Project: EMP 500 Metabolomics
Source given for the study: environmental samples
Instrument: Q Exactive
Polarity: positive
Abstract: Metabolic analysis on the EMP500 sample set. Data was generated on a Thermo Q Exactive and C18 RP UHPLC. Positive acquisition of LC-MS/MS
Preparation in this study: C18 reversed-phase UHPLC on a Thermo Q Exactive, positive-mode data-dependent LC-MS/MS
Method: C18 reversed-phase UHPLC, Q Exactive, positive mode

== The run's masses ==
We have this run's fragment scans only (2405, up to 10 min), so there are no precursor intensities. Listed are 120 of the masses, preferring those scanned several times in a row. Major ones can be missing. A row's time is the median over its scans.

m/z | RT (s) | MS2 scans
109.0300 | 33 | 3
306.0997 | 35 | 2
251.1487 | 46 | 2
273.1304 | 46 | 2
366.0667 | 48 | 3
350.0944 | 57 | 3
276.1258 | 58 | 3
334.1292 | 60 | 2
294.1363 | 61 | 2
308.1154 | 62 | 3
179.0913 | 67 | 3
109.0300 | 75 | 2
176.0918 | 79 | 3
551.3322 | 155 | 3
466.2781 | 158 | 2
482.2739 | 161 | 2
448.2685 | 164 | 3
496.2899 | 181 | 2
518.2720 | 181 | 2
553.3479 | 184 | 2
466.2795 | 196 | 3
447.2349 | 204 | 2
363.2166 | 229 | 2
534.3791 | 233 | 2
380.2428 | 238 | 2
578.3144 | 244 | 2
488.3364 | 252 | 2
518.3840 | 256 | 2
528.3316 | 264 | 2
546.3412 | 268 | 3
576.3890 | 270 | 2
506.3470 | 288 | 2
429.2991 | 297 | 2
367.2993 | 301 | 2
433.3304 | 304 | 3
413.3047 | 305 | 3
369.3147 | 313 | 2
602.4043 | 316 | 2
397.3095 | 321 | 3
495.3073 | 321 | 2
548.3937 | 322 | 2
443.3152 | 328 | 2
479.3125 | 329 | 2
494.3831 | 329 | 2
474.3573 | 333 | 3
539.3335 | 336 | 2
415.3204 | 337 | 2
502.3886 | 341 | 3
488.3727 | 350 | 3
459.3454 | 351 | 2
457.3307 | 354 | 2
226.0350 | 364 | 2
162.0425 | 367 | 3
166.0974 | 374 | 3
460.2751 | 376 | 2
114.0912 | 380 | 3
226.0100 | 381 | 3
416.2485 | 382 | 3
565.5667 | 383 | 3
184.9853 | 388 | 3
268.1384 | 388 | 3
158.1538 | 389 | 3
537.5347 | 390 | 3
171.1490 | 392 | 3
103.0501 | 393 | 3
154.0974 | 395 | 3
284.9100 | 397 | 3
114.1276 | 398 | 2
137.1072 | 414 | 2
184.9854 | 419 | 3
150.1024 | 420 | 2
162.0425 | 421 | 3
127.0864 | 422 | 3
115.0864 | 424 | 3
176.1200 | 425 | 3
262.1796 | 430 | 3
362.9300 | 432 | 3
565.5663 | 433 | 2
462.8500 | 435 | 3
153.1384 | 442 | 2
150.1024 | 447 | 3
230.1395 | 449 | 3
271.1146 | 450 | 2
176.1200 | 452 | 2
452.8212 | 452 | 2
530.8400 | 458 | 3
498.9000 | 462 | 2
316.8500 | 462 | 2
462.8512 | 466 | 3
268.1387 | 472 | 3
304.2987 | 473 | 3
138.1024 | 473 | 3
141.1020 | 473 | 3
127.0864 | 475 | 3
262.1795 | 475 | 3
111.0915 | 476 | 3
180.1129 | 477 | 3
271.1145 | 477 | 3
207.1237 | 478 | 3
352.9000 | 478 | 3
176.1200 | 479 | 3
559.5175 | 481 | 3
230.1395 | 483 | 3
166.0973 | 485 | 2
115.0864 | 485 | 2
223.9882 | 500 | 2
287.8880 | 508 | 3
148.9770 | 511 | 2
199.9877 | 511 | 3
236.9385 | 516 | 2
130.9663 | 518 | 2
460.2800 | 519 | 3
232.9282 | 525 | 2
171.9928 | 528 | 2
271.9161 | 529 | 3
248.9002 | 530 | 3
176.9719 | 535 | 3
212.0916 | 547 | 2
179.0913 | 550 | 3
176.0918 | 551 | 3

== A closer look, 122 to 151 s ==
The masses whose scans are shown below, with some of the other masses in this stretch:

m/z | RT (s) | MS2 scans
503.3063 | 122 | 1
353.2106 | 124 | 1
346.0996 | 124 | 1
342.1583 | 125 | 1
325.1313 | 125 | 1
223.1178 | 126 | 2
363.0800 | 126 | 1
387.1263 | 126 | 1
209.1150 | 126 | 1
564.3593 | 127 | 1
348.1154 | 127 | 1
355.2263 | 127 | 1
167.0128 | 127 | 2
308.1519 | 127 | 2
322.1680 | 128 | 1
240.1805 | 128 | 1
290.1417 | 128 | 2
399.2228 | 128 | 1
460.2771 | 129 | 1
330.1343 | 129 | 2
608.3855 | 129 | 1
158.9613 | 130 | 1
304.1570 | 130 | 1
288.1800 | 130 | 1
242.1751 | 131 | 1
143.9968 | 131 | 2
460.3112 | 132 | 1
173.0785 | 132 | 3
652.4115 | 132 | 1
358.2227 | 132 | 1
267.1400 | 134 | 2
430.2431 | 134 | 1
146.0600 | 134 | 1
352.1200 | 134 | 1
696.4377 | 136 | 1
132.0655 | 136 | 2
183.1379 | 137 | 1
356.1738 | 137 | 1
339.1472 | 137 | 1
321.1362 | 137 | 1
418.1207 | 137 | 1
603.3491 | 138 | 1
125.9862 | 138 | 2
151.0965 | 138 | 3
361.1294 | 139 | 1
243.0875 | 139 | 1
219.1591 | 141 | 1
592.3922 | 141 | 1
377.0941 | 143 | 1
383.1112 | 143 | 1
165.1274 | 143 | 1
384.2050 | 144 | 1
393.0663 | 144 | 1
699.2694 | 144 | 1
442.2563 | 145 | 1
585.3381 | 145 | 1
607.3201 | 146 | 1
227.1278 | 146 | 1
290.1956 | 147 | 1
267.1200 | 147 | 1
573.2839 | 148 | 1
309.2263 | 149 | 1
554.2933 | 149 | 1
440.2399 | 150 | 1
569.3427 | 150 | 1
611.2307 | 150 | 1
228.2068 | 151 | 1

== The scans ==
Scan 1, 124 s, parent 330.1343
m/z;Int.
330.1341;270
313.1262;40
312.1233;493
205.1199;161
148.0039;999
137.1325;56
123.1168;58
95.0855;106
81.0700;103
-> C13H25NNaO5S+; most likely C13H25NO5S as [M+Na]+. No structure assigned.

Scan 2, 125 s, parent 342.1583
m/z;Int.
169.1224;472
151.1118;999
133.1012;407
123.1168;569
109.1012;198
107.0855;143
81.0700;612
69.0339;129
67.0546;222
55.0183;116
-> Small ions: 169.1224 C10H17O2+, 151.1118 C10H15O+, 133.1012 C10H13+, 123.1168 C9H15+, 81.0700 C6H9+. Ranked ion formulas (unconfirmed): C13H28NO7S+, score 0.13.

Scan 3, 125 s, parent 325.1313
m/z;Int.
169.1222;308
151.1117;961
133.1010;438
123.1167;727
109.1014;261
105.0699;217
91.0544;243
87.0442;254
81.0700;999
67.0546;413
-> Small ions: 151.1117 C10H15O+, 133.1010 C10H13+, 123.1167 C9H15+, 81.0700 C6H9+, 67.0546 C5H7+. Ranked ion formulas (unconfirmed): C13H25O7S+, score 0.84. The first would be C13H24O7S as [M+H]+.

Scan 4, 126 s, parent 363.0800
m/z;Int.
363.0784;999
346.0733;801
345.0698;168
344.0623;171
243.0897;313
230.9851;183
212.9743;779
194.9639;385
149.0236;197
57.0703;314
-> Losses from the precursor: H2O to 345.0698. Small ions: 57.0703 C4H9+.

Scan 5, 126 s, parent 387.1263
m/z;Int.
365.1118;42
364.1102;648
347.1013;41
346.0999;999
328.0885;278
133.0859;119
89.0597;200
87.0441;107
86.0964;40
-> Small ions: 133.0859 C6H13O3+, 89.0597 C4H9O2+, 87.0441 C4H7O2+. Often a marker: 89.0597 (polyethylene glycol unit); isomers are possible.

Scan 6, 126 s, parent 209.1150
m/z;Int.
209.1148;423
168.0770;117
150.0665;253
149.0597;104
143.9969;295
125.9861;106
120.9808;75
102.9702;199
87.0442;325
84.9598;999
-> Tentative composition C10H18NaO3+. Another ion of the same compound would help confirm this. Some main peaks are unassigned, so the spectrum may be mixed.

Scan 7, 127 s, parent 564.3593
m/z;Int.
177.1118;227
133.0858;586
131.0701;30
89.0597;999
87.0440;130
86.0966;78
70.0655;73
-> The ion is C24H54NO13+. Class: Organooxygen compounds.

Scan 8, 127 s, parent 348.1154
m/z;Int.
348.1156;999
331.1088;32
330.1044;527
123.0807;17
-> Losses from the precursor: H2O to 330.1044. Ranked ion formulas (unconfirmed): C17H16F2N3O3+, score 0.78. The first would be C17H15F2N3O3 as [M+H]+.

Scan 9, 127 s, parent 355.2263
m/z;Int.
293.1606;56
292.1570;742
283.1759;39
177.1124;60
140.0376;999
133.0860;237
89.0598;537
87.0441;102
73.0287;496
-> Small ions: 133.0860 C6H13O3+, 89.0598 C4H9O2+, 87.0441 C4H7O2+, 73.0287 C3H5O2+. Often a marker: 133.0860 (polyethylene glycol unit), 89.0598 (polyethylene glycol unit); isomers are possible.

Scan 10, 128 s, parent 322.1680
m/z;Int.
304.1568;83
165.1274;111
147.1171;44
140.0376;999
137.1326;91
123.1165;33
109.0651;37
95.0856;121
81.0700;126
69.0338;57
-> C14H28NO5S+; most likely C14H27NO5S as [M+H]+. No structure assigned.

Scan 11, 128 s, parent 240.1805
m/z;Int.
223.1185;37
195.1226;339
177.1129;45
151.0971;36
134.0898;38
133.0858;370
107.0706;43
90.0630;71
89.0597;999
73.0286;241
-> Losses from the precursor: C2H7N to 195.1226. [M+NH4]+ of C10H22O5; best candidate, uncertain: 3,6,9,12-Tetraoxatetradecan-1-ol, CCOCCOCCOCCOCCO.
Candidates for C10H22O5 [M+NH4]+, with the chance of each:
0.54 3,6,9,12-Tetraoxatetradecan-1-ol, CCOCCOCCOCCOCCO
0.46 none of these

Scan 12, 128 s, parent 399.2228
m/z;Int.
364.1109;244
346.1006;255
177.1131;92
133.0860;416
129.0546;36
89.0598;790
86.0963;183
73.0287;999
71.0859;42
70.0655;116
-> Small ions: 133.0860 C6H13O3+, 89.0598 C4H9O2+, 86.0963 C5H12N+, 73.0287 C3H5O2+, 70.0655 C4H8N+. Often a marker: 133.0860 (polyethylene glycol unit), 89.0598 (polyethylene glycol unit), 86.0963 (leucine or isoleucine immonium); isomers are possible.

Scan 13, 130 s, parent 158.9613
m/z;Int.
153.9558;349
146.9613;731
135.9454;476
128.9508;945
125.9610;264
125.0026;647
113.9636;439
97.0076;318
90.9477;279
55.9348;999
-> Reads as salt cluster ion.

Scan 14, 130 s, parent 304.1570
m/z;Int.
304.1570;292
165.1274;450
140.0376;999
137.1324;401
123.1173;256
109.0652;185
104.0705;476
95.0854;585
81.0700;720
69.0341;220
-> Elutes with scan 10, and together they fit one molecule, C14H27NO5S, as [M+H]+ there and [M+H-H2O]+ here. That would make the ion C14H26NO4S+.

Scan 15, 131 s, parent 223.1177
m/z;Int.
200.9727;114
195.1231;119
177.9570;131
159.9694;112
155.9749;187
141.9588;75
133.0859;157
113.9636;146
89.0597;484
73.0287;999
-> Losses from the precursor: CO to 195.1231. [M+H]+ of C9H18O6; best candidate, uncertain: 2-[2-[2-(2-hydroxyethoxy)ethoxy]ethoxy]ethyl formate, O=COCCOCCOCCOCCO. Class: Carboxylic acids and derivatives.
Candidates for C9H18O6 [M+H]+, with the chance of each:
0.50 2-[2-[2-(2-hydroxyethoxy)ethoxy]ethoxy]ethyl formate, O=COCCOCCOCCOCCO
0.50 none of these

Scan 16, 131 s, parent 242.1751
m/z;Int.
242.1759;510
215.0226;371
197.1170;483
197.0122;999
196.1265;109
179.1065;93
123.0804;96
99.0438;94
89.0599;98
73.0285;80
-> Losses from the precursor: C2H7N to 197.1170. Tentative composition C13H24NO3+. This scan alone may not settle the call. Some main peaks are unassigned, so the spectrum may be mixed.

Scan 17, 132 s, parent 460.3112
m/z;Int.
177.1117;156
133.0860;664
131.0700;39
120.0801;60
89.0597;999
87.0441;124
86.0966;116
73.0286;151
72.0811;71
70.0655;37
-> C20H46NO10+; most likely C20H42O10 as [M+NH4]+. No structure assigned. Class: Organooxygen compounds.

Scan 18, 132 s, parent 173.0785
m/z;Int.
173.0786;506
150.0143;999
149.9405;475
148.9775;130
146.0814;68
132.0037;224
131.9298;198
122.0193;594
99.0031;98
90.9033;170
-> Tentative composition C6H14NaO4+. This scan alone may not settle the call. Some main peaks are unassigned, so the spectrum may be mixed.

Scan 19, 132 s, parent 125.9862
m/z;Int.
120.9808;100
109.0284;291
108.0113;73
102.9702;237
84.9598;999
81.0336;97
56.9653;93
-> Likely calcium adduct ion: CaC3H4NO2+.

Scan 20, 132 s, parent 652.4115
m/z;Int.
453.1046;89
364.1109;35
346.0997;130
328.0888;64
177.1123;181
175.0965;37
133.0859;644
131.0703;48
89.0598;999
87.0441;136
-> [M+NH4]+ of C28H58O15, probably HO-PEG14-OH, OCCOCCOCCOCCOCCOCCOCCOCCOCCOCCOCCOCCOCCOCCO. Class: Organooxygen compounds.
Candidates for C28H58O15 [M+NH4]+, with the chance of each:
0.84 HO-PEG14-OH, OCCOCCOCCOCCOCCOCCOCCOCCOCCOCCOCCOCCOCCOCCO
0.16 none of these

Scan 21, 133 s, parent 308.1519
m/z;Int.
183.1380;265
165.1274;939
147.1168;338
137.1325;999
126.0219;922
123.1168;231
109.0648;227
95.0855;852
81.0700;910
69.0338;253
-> Comes out with scan 1, and together they fit one molecule, C13H25NO5S, as [M+Na]+ there and [M+H]+ here. Tentatively the lipid FA 11:1;O amide of taurine (C13H25NO5S, [M+H]+).

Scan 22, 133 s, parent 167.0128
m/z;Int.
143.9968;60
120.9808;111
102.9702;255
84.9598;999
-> Reads as inorganic or metal-containing ion.

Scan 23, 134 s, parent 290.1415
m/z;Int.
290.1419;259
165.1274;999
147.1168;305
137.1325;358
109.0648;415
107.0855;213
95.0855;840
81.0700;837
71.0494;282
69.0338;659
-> Appears at about the same time as scan 21, and together they fit one molecule, C13H25NO5S, as [M+H]+ there and [M+H-H2O]+ here. So this ion is probably C13H24NO4S+.

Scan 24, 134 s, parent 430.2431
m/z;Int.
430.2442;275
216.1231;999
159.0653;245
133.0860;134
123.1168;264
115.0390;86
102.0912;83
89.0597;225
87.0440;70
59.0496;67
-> [M+H]+ of C21H35NO8; best candidate, uncertain: COC(=O)CCC(=O)OCCN1C(C)(C)CC(OC(=O)CCC(=O)OC)CC1(C)C.
Candidates for C21H35NO8 [M+H]+, with the chance of each:
0.65 COC(=O)CCC(=O)OCCN1C(C)(C)CC(OC(=O)CCC(=O)OC)CC1(C)C
0.35 none of these

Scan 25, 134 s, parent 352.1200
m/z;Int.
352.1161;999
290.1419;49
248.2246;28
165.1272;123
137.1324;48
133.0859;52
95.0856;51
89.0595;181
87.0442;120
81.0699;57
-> Small ions: 133.0859 C6H13O3+, 95.0856 C7H11+, 89.0595 C4H9O2+, 87.0442 C4H7O2+, 81.0699 C6H9+. Often a marker: 133.0859 (polyethylene glycol unit), 89.0595 (polyethylene glycol unit); isomers are possible. Ranked ion formulas (unconfirmed): C17H22NO5S+, score 0.14.

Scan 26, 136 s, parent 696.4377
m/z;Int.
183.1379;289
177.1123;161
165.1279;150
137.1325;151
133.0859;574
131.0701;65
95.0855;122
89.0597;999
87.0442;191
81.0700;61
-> [M+NH4]+ of C30H62O16; best candidate, uncertain: HO-PEG15-OH, OCCOCCOCCOCCOCCOCCOCCOCCOCCOCCOCCOCCOCCOCCOCCO. Class: Organooxygen compounds.
Candidates for C30H62O16 [M+NH4]+, with the chance of each:
0.59 HO-PEG15-OH, OCCOCCOCCOCCOCCOCCOCCOCCOCCOCCOCCOCCOCCOCCOCCO
0.41 none of these

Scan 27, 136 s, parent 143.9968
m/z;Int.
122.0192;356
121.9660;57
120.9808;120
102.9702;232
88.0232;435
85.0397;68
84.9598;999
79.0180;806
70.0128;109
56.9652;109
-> Small ions: 79.0180 C5H3O+.

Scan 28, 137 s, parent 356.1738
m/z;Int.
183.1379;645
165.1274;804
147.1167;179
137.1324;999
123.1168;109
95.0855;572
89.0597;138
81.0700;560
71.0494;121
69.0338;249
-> Small ions: 165.1274 C11H17O+, 137.1324 C10H17+, 95.0855 C7H11+, 81.0700 C6H9+, 69.0338 C4H5O+. Ranked ion formulas (unconfirmed): C14H30NO7S+, score 0.18.

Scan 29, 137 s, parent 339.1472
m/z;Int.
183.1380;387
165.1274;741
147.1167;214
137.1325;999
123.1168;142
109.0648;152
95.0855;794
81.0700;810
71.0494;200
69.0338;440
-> Small ions: 165.1274 C11H17O+, 137.1325 C10H17+, 95.0855 C7H11+, 81.0700 C6H9+, 69.0338 C4H5O+. Ranked ion formulas (unconfirmed): C14H27O7S+, score 0.73. The first would be C14H26O7S as [M+H]+.

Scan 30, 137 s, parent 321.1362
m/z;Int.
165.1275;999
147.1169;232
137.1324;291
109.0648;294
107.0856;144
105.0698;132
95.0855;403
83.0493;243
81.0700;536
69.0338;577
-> Small ions: 165.1275 C11H17O+, 109.0648 C7H9O+, 95.0855 C7H11+, 81.0700 C6H9+, 69.0338 C4H5O+. Ranked ion formulas (unconfirmed): C17H22ClN2O2+, score 0.51; C14H25O6S+, score 0.41. The first would be C17H21ClN2O2 as [M+H]+.

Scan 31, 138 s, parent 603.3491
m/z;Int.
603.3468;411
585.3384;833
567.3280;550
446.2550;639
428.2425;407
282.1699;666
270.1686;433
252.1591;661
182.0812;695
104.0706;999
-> Losses from the precursor: H2O to 585.3384, 2 H2O to 567.3280. C30H47N6O7+; most likely C30H46N6O7 as [M+H]+. No structure assigned. This scan alone may not settle the call.

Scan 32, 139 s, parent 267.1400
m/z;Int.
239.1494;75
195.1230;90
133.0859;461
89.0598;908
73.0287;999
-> Small ions: 89.0598 C4H9O2+, 73.0287 C3H5O2+. Often a marker: 89.0598 (polyethylene glycol unit); isomers are possible.

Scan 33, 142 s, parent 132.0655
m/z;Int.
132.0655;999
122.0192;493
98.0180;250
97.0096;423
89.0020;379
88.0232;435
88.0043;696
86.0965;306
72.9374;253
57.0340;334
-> Losses from the precursor: C2H5NO2 to 57.0340. Tentative composition C5H10NO3+. This spectrum alone may not be enough to confirm it. Some main peaks are unassigned, so the spectrum may be mixed.

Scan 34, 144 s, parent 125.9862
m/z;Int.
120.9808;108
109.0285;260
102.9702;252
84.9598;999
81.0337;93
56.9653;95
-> Likely calcium adduct ion: CaC3H4NO2+.

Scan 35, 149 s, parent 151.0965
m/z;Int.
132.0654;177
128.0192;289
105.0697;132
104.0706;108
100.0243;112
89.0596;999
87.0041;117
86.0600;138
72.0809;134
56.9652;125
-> C6H15O4+; most likely C6H14O4 as [M+H]+. No structure assigned. Some main peaks are unassigned, so the spectrum may be mixed.

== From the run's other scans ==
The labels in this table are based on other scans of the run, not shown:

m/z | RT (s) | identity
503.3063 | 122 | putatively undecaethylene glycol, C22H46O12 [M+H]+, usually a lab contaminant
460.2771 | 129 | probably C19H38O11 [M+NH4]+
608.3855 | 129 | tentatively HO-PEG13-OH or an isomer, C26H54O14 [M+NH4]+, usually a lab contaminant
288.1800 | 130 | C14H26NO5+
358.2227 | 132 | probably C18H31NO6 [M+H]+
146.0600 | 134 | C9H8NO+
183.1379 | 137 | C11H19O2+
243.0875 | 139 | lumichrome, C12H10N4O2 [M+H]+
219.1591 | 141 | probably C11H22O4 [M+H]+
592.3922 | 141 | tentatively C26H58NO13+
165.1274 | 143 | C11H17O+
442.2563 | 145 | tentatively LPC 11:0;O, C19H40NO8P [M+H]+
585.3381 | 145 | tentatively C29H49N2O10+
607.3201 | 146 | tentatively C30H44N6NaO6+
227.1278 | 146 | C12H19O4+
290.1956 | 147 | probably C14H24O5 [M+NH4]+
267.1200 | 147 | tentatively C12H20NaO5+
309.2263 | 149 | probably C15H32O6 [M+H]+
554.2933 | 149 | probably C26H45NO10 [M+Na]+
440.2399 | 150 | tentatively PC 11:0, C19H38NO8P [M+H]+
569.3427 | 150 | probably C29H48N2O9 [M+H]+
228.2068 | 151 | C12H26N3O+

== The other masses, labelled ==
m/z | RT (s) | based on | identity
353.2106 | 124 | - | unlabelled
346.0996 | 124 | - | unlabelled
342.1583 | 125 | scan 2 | unlabelled
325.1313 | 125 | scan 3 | unlabelled
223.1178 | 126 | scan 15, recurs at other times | tentatively 2-[2-[2-(2-hydroxyethoxy)ethoxy]ethoxy]ethyl formate, C9H18O6 [M+H]+, usually a lab contaminant (perhaps background, or a peak's tail)
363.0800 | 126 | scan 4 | unlabelled
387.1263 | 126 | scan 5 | unlabelled
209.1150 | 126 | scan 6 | tentatively C10H18NaO3+ (the spectrum may be mixed)
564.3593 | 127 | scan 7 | C24H54NO13+, in a PEG-type series, so probably a contaminant
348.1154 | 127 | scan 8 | unlabelled
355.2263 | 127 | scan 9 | unlabelled
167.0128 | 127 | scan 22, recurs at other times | probably an inorganic or metal-containing ion (perhaps background, or a peak's tail)
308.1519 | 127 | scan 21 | tentatively FA 11:1;O amide of taurine, C13H25NO5S [M+H]+
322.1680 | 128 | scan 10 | probably C14H27NO5S [M+H]+
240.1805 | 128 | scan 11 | tentatively 3,6,9,12-Tetraoxatetradecan-1-ol, C10H22O5 [M+NH4]+, usually a lab contaminant
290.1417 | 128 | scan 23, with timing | probably [M+H-H2O]+ of the molecule that gives 308.1519 (tentatively FA 11:1;O amide of taurine)
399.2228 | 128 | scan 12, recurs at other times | unlabelled (perhaps background, or a peak's tail)
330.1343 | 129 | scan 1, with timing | probably [M+Na]+ of the molecule that gives 308.1519 (tentatively FA 11:1;O amide of taurine)
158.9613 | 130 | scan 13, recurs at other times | probably a salt cluster ion (perhaps background, or a peak's tail)
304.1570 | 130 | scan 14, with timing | probably [M+H-H2O]+ of the molecule that gives 322.1680 (C14H27NO5S)
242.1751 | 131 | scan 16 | tentatively C13H24NO3+ (the spectrum may be mixed)
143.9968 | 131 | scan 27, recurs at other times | unlabelled (perhaps background, or a peak's tail)
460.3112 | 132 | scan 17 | probably C20H42O10 [M+NH4]+
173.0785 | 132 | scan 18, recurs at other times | tentatively C6H14NaO4+ (the spectrum may be mixed) (perhaps background, or a peak's tail)
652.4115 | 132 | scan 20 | likely HO-PEG14-OH, C28H58O15 [M+NH4]+, usually a lab contaminant
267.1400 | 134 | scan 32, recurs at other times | unlabelled (perhaps background, or a peak's tail)
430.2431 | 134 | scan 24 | tentatively COC(=O)CCC(=O)OCCN1C(C)(C)CC(OC(=O)CCC(=O)OC)CC1(C)C, C21H35NO8 [M+H]+, usually a lab contaminant
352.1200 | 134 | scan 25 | unlabelled
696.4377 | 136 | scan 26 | tentatively HO-PEG15-OH, C30H62O16 [M+NH4]+, usually a lab contaminant
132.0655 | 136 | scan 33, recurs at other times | tentatively C5H10NO3+ (the spectrum may be mixed) (perhaps background, or a peak's tail)
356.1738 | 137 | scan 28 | unlabelled
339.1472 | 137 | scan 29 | unlabelled
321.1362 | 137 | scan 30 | unlabelled
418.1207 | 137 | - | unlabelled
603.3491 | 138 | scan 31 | probably C30H46N6O7 [M+H]+
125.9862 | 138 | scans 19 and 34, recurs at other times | probably a calcium adduct ion (perhaps background, or a peak's tail)
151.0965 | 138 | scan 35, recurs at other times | probably C6H14O4 [M+H]+ (the spectrum may be mixed) (perhaps background, or a peak's tail)
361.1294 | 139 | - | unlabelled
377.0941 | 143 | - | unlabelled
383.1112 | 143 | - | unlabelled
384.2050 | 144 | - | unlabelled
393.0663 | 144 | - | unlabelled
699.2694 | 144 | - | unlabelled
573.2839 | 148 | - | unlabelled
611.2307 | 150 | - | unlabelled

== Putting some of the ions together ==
- At 127 s, 3 masses probably come from one molecule, tentatively FA 11:1;O amide of taurine (C13H25NO5S): 308.1519 [M+H]+, 330.1343 [M+Na]+ and 290.1417 [M+H-H2O]+.
- At 128 s, 2 masses probably come from one molecule, C14H27NO5S: 322.1680 [M+H]+ and 304.1570 [M+H-H2O]+.